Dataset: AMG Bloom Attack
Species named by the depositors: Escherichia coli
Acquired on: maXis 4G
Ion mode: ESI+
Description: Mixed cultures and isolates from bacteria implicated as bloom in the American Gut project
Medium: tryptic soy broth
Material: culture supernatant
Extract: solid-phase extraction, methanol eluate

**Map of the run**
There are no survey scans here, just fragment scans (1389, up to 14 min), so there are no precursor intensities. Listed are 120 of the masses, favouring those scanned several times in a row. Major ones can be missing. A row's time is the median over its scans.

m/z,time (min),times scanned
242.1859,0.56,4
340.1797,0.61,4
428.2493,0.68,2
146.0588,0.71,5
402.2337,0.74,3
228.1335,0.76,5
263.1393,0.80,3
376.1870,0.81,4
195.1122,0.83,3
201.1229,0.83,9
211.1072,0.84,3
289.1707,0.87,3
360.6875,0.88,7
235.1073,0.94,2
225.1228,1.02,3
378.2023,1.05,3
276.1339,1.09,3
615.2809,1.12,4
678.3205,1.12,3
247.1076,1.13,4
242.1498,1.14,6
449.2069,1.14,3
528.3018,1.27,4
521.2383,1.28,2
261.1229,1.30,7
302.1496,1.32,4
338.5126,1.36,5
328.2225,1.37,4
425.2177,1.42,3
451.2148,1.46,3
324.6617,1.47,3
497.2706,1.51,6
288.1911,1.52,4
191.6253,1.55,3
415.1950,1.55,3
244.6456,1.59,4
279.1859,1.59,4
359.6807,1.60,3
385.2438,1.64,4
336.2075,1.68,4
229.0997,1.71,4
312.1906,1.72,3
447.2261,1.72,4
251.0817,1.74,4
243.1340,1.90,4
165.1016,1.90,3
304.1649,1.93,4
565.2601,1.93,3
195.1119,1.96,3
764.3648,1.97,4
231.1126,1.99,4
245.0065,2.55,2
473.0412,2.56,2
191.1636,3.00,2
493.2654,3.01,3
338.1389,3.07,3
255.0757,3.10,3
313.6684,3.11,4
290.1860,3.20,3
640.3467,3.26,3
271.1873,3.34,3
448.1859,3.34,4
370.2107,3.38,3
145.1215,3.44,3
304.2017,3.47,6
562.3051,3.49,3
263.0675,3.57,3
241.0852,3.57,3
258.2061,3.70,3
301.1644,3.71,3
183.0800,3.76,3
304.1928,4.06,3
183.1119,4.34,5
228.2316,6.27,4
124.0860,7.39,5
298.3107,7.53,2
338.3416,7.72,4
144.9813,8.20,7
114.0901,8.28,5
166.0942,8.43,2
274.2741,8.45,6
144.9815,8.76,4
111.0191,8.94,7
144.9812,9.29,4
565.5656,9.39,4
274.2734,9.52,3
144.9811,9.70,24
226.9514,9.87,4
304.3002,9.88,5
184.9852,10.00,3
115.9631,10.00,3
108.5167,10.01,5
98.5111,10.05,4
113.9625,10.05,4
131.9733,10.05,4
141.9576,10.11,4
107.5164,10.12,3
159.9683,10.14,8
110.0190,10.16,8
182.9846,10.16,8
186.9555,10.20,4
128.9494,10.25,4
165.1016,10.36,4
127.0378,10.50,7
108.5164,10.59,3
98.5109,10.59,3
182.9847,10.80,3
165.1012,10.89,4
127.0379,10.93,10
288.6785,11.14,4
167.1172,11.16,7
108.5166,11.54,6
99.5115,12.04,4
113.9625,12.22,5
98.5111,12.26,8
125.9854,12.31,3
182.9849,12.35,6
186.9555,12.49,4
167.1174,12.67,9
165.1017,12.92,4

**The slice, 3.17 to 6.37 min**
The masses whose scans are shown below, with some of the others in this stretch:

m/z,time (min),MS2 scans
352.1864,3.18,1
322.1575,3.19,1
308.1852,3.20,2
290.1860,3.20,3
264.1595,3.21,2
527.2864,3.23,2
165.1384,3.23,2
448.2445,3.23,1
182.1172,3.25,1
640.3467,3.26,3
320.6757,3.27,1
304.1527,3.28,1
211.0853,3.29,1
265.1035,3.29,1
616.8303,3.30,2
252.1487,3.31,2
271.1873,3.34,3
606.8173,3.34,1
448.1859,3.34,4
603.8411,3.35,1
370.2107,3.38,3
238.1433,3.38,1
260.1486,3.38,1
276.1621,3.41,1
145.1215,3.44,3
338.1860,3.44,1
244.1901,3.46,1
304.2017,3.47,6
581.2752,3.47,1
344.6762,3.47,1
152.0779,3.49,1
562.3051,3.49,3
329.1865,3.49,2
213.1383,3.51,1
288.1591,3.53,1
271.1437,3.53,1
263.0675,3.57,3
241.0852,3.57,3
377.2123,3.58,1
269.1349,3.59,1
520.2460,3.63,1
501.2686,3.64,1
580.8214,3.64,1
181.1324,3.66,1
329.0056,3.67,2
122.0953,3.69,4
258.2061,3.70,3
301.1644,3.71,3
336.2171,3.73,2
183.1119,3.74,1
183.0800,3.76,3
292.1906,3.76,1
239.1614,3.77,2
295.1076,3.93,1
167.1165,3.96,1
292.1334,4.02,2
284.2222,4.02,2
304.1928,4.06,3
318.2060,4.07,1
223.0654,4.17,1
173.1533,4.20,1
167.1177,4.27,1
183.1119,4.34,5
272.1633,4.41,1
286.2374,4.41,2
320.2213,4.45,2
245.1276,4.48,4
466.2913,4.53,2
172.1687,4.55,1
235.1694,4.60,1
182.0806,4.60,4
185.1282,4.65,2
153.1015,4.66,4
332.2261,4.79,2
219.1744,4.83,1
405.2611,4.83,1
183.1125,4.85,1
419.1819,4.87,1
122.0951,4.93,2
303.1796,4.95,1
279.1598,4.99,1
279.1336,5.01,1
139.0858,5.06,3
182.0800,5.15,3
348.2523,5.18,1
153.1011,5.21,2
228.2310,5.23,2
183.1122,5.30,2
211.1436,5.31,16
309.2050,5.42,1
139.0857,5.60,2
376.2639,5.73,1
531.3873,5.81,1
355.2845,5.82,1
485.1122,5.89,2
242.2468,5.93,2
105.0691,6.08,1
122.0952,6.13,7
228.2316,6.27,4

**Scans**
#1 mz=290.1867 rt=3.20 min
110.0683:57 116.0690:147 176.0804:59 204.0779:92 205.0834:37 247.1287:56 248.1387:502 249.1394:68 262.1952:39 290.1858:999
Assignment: Composition C16H24N3O2+; not identified further. Confidence 0.93.
Peak assignments: 116.0690 = C5H10NO2+ | 176.0804 = C9H10N3O+ | 247.1287 = C13H17N3O2+• | 248.1387 = C13H18N3O2+ | 290.1858 = C16H24N3O2+ precursor

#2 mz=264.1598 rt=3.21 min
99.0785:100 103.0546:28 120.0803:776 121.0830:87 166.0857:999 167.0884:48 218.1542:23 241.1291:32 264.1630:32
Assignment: Phe-C6:0, C15H21NO3, [M+H]+, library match (level 2). SMILES CCCCCC(=O)NC(Cc1ccccc1)C(=O)O.
Peak assignments: 103.0546 = C8H7+ | 120.0803 = C8H10N+ phenylalanine immonium | 166.0857 = C9H12NO2+

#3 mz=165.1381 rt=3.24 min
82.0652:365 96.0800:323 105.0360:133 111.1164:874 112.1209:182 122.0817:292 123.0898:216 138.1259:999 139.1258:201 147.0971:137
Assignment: C10H17N2+; most likely C10H16N2 as [M+H]+. No structure assigned. Confidence 0.90.
Peak assignments: 82.0652 = C5H8N+ | 96.0800 = C6H10N+ | 111.1164 = C8H15+ | 123.0898 = C7H11N2+ | 138.1259 = C9H16N+

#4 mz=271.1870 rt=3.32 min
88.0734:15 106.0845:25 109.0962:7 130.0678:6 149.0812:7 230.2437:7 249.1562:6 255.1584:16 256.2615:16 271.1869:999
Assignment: By mass alone: 106.0845 C4H12NO2+.

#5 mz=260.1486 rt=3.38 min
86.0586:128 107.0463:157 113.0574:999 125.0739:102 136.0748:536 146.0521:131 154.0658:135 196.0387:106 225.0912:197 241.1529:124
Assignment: C12H22NO5+; most likely C12H21NO5 as [M+H]+. No structure assigned. Some main peaks are unassigned, so the spectrum may be mixed.

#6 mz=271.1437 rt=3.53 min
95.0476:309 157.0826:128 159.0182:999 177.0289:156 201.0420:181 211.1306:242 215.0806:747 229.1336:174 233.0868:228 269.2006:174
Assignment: Mass differences fit C4H8 to 215.0806. Ranked ion formulas (unconfirmed): C16H19N2O2+ 0.57. Top candidate: [M+H]+ of C16H18N2O2. Under C16H19N2O2+: assigned product ions: 215.0806 C12H11N2O2+, 95.0476 C6H7O+.

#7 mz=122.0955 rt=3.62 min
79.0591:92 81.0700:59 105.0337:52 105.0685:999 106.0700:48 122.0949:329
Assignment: Composition C8H12N+; not identified further. Confidence 1.00.
Peak assignments: 81.0700 = C6H9+ | 105.0685 = C8H9+ | 122.0949 = C8H12N+ precursor

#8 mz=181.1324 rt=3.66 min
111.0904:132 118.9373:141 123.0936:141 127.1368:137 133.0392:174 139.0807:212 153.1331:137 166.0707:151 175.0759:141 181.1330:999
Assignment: Tentative composition C10H17N2O+. This spectrum alone may not be enough to confirm it.

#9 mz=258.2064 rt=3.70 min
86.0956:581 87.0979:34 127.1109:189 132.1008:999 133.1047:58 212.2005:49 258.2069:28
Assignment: C14H28NO3+; most likely C14H27NO3 as [M+H]+. No structure assigned. Confidence 1.00.
Candidates for C14H27NO3 [M+H]+, with the chance of each: Leu-C8:0, CCCCCCCC(=O)NC(CC(C)C)C(=O)O, p=0.14 | 3-methyl-2-(octanoylamino)pentanoic acid, CCCCCCCC(=O)NC(C(=O)O)C(C)CC (in silico), p=0.06 | something else, p=0.80
Peak assignments: 86.0956 = C5H12N+ | 127.1109 = C8H15O+ | 132.1008 = C6H14NO2+ | 212.2005 = C13H26NO+ | 258.2069 = C14H28NO3+ precursor

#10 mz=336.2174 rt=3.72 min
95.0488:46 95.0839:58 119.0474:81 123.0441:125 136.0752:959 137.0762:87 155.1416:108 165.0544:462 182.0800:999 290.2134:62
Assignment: [M+H]+ of C10:0 N-Acyl Tyrosine (C19H29NO4); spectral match. CCCCCCCCCC(=O)NC(Cc1ccc(O)cc1)C(=O)O.
Peak assignments: 95.0488 = C6H7O+ | 95.0839 = C7H11+ | 119.0474 = C8H7O+ | 123.0441 = C7H7O2+ | 136.0752 = C8H10NO+ tyrosine immonium | 155.1416 = C10H19O+ | 165.0544 = C9H9O3+ | 182.0800 = C9H12NO3+

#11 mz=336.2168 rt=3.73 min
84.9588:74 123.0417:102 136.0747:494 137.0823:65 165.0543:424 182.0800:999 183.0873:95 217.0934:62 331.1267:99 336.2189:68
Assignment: Tentatively C10:0 N-Acyl Tyrosine, CCCCCCCCCC(=O)NC(Cc1ccc(O)cc1)C(=O)O or a related isomer (C19H29NO4, [M+H]+). A better scan would help confirm this. Confidence 0.70.
Candidates for C19H29NO4 [M+H]+, with the chance of each: C10:0 N-Acyl Tyrosine, CCCCCCCCCC(=O)NC(Cc1ccc(O)cc1)C(=O)O, p=0.35 | something else, p=0.65
Peak assignments: 136.0747 = C8H10NO+ | 165.0543 = C9H9O3+ | 182.0800 = C9H12NO3+

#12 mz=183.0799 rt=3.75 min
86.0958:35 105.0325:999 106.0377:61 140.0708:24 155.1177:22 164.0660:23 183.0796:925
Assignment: C13H11O+; most likely C13H10O as [M+H]+. No structure assigned. A better scan would help confirm this. Confidence 0.72.
Candidates for C13H10O [M+H]+, with the chance of each: Benzophenone, O=C(c1ccccc1)c1ccccc1, p=0.19 | Atractylodin, CC=CC#CC#CC=Cc1ccco1, p=0.03 | something else, p=0.78
Peak assignments: 105.0325 = C7H5O+ | 183.0796 = C13H11O+ precursor

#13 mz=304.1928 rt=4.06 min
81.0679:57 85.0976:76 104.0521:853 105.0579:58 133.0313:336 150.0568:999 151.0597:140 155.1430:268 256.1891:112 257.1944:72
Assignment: Level 3: C15H29NO3S | [M+H]+ | CCCCCCCCCC(=O)NC(CCSC)C(=O)O or isomer.
Peak assignments: 104.0521 = C4H10NS+ | 133.0313 = C5H9O2S+ | 150.0568 = C5H12NO2S+ | 155.1430 = C10H19O+ | 256.1891 = C14H26NO3+

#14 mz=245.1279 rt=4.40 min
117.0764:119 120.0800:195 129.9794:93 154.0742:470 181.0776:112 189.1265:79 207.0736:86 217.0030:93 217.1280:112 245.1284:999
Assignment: Composition C14H17N2O2+; not identified further.

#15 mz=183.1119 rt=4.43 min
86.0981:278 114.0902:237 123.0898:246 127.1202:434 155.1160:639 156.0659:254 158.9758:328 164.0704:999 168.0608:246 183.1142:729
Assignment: Tentative composition C9H15N2O2+. A better scan would help confirm this.

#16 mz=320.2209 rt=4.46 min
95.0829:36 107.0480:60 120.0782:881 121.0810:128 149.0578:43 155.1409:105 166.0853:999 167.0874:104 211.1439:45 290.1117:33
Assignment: Tentatively Phe-C10:0, CCCCCCCCCC(=O)NC(Cc1ccccc1)C(=O)O or a related isomer (C19H29NO3, [M+H]+). A better scan would help confirm this. Confidence 0.54.
Candidates for C19H29NO3 [M+H]+, with the chance of each: Phe-C10:0, CCCCCCCCCC(=O)NC(Cc1ccccc1)C(=O)O, p=0.38 | 2-(3,7-dimethyloctanoylamino)-3-phenylpropanoic acid, CC(C)CCCC(C)CC(=O)NC(Cc1ccccc1)C(=O)O, p=0.10 | something else, p=0.52
Peak assignments: 107.0480 = C7H7O+ | 149.0578 = C9H9O2+ | 155.1409 = C10H19O+ | 166.0853 = C9H12NO2+

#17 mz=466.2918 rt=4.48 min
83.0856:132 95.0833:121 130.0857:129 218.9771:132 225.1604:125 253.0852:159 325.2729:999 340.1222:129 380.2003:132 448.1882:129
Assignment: lysophosphatidylethanolamine; LPE 17:1; C22H44NO7P; [M+H]+.
Peak assignments: 83.0856 = C6H11+ | 130.0857 = C6H12NO2+ | 225.1604 = C10H26O3P+ | 325.2729 = C20H37O3+

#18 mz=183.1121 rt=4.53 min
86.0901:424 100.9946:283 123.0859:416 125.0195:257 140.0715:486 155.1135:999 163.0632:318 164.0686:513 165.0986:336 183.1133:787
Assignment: Tentative composition C9H15N2O2+.

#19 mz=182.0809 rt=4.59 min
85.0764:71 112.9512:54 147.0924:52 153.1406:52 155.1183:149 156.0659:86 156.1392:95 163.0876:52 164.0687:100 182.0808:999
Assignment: C9H12NO3+; most likely C9H11NO3 as [M+H]+. No structure assigned.

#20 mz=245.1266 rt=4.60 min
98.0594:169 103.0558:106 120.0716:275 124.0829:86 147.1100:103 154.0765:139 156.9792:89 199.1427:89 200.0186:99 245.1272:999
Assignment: Composition C14H17N2O2+; not identified further. A better scan would help confirm this.

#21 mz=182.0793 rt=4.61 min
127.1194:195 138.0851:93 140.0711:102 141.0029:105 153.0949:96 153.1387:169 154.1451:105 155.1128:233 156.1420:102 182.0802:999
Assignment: Tentative composition C9H12NO3+. A better scan would help confirm this.

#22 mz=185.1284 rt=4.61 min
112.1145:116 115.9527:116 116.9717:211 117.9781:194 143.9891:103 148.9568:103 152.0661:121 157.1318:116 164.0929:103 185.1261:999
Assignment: Tentative composition C9H17N2O2+. A better scan would help confirm this.

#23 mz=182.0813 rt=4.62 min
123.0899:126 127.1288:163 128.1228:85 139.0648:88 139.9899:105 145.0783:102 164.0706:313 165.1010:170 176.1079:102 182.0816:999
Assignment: Mass differences fit H2O to 164.0706.

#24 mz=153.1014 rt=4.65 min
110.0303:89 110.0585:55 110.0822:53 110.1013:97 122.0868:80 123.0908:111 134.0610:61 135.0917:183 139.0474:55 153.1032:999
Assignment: Mass differences fit CH2O to 123.0908. By mass alone: 123.0908 C7H11N2+.

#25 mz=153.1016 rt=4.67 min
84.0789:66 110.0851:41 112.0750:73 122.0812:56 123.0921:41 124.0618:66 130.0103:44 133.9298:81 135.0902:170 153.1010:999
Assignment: Composition C8H13N2O+; not identified further. A better scan would help confirm this.

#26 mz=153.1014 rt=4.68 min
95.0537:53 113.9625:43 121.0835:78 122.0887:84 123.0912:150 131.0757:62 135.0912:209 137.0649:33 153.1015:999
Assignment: C8H13N2O+; most likely C8H12N2O as [M+H]+. No structure assigned. Confidence 0.83.
Candidates for C8H12N2O [M+H]+, with the chance of each: CCc1cncc(CCO)n1 (in silico), p=0.07 | CCc1cnc(CCO)cn1 (in silico), p=0.04 | something else, p=0.89
Peak assignments: 123.0912 = C7H11N2+ | 135.0912 = C8H11N2+ | 153.1015 = C8H13N2O+ precursor

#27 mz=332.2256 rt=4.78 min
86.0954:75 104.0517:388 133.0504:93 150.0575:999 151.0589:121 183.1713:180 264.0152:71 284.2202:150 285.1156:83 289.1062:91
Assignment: [M+H]+ of C17H33NO3S; probably Met-C12:0, CCCCCCCCCCCC(=O)NC(CCSC)C(=O)O or a near isomer. Confidence 0.75. Likely class: Carboxylic acids and derivatives.
Candidates for C17H33NO3S [M+H]+, with the chance of each: Met-C12:0, CCCCCCCCCCCC(=O)NC(CCSC)C(=O)O, p=0.46 | something else, p=0.54
Peak assignments: 86.0954 = C5H12N+ | 104.0517 = C4H10NS+ | 150.0575 = C5H12NO2S+ | 284.2202 = C16H30NO3+

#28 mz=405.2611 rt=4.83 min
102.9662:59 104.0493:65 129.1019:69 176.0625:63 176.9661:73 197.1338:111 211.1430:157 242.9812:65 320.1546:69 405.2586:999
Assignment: By mass alone: 129.1019 C6H13N2O+, 104.0493 C7H6N+.

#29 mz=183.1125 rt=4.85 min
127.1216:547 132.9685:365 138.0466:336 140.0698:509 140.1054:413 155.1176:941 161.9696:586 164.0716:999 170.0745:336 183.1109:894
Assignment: Tentative composition C9H15N2O2+.

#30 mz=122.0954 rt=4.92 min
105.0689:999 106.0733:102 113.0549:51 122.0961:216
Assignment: Tentative composition C8H12N+. Confidence 0.89.
Peak assignments: 105.0689 = C8H9+ | 122.0961 = C8H12N+ precursor

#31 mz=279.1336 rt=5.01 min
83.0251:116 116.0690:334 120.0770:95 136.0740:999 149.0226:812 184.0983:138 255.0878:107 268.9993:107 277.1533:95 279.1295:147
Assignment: Tentatively tyrosyl-proline, NC(Cc1ccc(O)cc1)C(=O)N1CCCC1C(=O)O or a related isomer (C14H18N2O4, [M+H]+). Confidence 0.58.
Candidates for C14H18N2O4 [M+H]+, with the chance of each: tyrosyl-proline, NC(Cc1ccc(O)cc1)C(=O)N1CCCC1C(=O)O, p=0.19 | something else, p=0.81
Peak assignments: 116.0690 = C5H10NO2+ | 136.0740 = C8H10NO+ | 149.0226 = C8H5O3+ | 184.0983 = C12H12N2+• | 279.1295 = C14H19N2O4+ precursor

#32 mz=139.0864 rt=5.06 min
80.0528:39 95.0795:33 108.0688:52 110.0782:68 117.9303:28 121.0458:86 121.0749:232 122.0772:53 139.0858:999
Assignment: C7H11N2O+; most likely C7H10N2O as [M+H]+. No structure assigned.

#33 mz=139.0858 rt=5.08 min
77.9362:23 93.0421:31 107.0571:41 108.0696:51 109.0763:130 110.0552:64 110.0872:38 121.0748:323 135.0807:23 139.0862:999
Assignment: C7H11N2O+; most likely C7H10N2O as [M+H]+. No structure assigned. A better scan would help confirm this. Confidence 0.85.
Candidates for C7H10N2O [M+H]+, with the chance of each: 2-(3-methylpyrazin-2-yl)ethanol, Cc1nccnc1CCO, p=0.27 | 2-(6-methylpyrazin-2-yl)ethanol, Cc1cncc(CCO)n1, p=0.19 | 2-(5-methylpyrazin-2-yl)ethanol, Cc1cnc(CCO)cn1, p=0.04 | 3-(2-methyl-1H-imidazol-5-yl)prop-2-en-1-ol, Cc1ncc(C=CCO)[nH]1, p=0.03 | something else, p=0.47
Peak assignments: 109.0763 = C6H9N2+ | 121.0748 = C7H9N2+ | 139.0862 = C7H11N2O+ precursor

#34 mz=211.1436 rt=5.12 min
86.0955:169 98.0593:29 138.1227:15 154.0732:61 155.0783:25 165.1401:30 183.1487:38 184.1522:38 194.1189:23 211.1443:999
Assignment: Mass differences fit CO to 183.1487. Ranked ion formulas (unconfirmed): C11H19N2O2+ 0.93. Top candidate: [M+H]+ of C11H18N2O2. Under C11H19N2O2+: assigned product ions: 183.1487 C10H19N2O+, 98.0593 C5H8NO+, 86.0955 C5H12N+.

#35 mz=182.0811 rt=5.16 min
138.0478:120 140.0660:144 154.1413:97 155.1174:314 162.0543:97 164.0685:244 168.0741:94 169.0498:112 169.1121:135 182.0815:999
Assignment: No annotation.

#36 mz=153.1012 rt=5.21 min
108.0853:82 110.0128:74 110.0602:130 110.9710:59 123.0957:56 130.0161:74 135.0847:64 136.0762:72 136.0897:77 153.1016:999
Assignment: Tentative composition C8H13N2O+. A better scan would help confirm this.

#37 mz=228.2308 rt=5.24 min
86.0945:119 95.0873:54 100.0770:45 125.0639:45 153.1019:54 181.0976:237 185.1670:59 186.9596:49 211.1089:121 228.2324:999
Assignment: No annotation.

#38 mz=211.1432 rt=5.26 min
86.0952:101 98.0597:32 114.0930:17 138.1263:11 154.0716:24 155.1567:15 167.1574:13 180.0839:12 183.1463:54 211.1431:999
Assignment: Tentatively Cyclo(proline-leucine), CC(C)CC1NC(=O)C2CCCN2C1=O or a related isomer (C11H18N2O2, [M+H]+). Confidence 0.57.
Peak assignments: 86.0952 = C5H12N+ | 98.0597 = C5H8NO+ | 138.1263 = C9H16N+ | 154.0716 = C7H10N2O2+• | 211.1431 = C11H19N2O2+ precursor

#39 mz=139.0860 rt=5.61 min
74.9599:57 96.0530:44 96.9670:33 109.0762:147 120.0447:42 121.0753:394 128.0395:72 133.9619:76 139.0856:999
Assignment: C7H11N2O+; most likely C7H10N2O as [M+H]+. No structure assigned. Confidence 0.95.
Candidates for C7H10N2O [M+H]+, with the chance of each: CCc1cncc(CO)n1 (in silico), p=0.12 | 5,6-diaminobicyclo[2.2.1]hepta-2,4-dien-1-ol, NC1=C2C=CC(O)(C2)C1N, p=0.07 | 3-(2-methyl-1H-imidazol-5-yl)prop-2-en-1-ol, Cc1ncc(C=CCO)[nH]1, p=0.05 | something else, p=0.76
Peak assignments: 109.0762 = C6H9N2+ | 121.0753 = C7H9N2+ | 139.0856 = C7H11N2O+ precursor

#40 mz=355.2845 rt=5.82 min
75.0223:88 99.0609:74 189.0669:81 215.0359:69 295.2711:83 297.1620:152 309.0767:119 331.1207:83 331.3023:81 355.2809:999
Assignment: Unknown.

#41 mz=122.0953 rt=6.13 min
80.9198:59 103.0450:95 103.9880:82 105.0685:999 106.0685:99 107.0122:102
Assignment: Composition C8H12N+; not identified further. Confidence 1.00.
Peak assignments: 105.0685 = C8H9+

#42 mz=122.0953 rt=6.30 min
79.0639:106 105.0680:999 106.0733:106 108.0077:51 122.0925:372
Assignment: Composition C8H12N+; not identified further. Confidence 1.00.
Peak assignments: 105.0680 = C8H9+

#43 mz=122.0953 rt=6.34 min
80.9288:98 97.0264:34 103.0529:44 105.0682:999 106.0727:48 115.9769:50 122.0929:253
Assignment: Composition C8H12N+; not identified further. Confidence 1.00.
Peak assignments: 105.0682 = C8H9+

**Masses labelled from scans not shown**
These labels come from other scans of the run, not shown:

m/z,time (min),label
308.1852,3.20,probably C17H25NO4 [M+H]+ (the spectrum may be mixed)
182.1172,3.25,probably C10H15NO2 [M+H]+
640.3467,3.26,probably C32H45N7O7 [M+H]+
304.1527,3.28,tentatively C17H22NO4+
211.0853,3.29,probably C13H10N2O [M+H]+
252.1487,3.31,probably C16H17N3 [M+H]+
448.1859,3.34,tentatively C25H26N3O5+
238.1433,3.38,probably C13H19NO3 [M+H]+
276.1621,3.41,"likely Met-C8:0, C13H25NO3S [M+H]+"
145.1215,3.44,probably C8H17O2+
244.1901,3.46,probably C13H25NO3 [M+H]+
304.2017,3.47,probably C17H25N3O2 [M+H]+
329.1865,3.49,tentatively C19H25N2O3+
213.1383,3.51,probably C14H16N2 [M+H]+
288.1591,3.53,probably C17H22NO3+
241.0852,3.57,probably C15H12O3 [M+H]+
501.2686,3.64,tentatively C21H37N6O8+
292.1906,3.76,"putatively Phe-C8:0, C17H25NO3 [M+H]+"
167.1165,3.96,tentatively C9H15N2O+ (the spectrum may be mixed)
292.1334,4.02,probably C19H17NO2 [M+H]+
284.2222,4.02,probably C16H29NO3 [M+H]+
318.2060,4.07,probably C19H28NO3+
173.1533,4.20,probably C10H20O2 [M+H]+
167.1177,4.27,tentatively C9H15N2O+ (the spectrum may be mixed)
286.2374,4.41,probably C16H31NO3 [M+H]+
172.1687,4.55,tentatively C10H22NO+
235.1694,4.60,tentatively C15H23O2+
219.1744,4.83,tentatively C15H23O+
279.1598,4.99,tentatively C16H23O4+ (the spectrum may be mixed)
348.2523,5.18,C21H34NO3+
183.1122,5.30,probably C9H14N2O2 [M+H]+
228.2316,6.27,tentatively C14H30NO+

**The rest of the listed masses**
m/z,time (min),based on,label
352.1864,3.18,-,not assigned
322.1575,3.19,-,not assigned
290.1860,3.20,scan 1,C16H24N3O2+
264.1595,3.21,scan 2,"putatively Phe-C6:0, C15H21NO3 [M+H]+"
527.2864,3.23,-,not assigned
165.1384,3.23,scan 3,probably C10H16N2 [M+H]+
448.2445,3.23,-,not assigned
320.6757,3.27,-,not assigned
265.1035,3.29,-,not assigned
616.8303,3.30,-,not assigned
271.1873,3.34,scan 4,not assigned
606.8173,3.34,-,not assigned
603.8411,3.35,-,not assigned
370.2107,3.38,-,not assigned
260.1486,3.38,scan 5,probably C12H21NO5 [M+H]+ (the spectrum may be mixed)
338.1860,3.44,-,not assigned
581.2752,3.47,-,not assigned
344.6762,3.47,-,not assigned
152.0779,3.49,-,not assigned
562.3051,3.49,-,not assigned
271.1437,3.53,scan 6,not assigned
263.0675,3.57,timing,probably [M+Na]+ of the molecule that gives 241.0852 (C15H12O3)
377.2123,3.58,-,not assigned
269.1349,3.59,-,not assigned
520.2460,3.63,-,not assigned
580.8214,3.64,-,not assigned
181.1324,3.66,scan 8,tentatively C10H17N2O+
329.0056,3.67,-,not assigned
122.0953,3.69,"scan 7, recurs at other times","C8H12N+ (perhaps background, or a peak's tail)"
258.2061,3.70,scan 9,probably C14H27NO3 [M+H]+
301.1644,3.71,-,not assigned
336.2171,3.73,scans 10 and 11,"putatively C10:0 N-Acyl Tyrosine, C19H29NO4 [M+H]+"
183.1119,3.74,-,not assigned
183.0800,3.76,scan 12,probably C13H10O [M+H]+
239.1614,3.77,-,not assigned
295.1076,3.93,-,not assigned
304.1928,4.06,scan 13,"tentatively CCCCCCCCCC(=O)NC(CCSC)C(=O)O or an isomer, C15H29NO3S [M+H]+"
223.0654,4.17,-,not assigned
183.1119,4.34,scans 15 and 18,tentatively C9H15N2O2+
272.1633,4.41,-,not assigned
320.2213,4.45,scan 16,"tentatively Phe-C10:0 or an isomer, C19H29NO3 [M+H]+"
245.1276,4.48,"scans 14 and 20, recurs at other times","probably C14H17N2O2+ (perhaps background, or a peak's tail)"
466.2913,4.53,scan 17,"LPE 17:1, C22H44NO7P [M+H]+"
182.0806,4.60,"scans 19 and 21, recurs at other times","probably C9H11NO3 [M+H]+ (perhaps background, or a peak's tail)"
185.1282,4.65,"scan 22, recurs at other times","tentatively C9H17N2O2+ (perhaps background, or a peak's tail)"
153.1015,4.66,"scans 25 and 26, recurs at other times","probably C8H12N2O [M+H]+ (perhaps background, or a peak's tail)"
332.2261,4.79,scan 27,"likely Met-C12:0 or an isomer, C17H33NO3S [M+H]+"
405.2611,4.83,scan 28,not assigned
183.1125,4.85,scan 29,tentatively C9H15N2O2+
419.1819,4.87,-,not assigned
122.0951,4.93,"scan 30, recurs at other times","tentatively C8H12N+ (perhaps background, or a peak's tail)"
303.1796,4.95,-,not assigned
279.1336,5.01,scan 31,"tentatively tyrosyl-proline or an isomer, C14H18N2O4 [M+H]+"
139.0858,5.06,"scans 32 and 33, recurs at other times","probably C7H10N2O [M+H]+ (perhaps background, or a peak's tail)"
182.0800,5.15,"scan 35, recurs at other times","not assigned (perhaps background, or a peak's tail)"
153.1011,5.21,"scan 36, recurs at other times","tentatively C8H13N2O+ (perhaps background, or a peak's tail)"
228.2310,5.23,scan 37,not assigned
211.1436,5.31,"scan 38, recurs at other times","tentatively Cyclo(proline-leucine) or an isomer, C11H18N2O2 [M+H]+ (perhaps background, or a peak's tail)"
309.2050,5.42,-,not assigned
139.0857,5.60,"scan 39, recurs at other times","probably C7H10N2O [M+H]+ (perhaps background, or a peak's tail)"
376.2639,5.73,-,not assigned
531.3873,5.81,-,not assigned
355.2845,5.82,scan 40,not assigned
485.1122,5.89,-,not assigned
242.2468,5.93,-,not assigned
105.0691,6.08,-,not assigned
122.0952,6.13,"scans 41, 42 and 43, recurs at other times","C8H12N+ (perhaps background, or a peak's tail)"

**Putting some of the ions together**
- At 3.57 min, 2 masses probably come from one molecule, C15H12O3: 241.0852 [M+H]+ and 263.0675 [M+Na]+.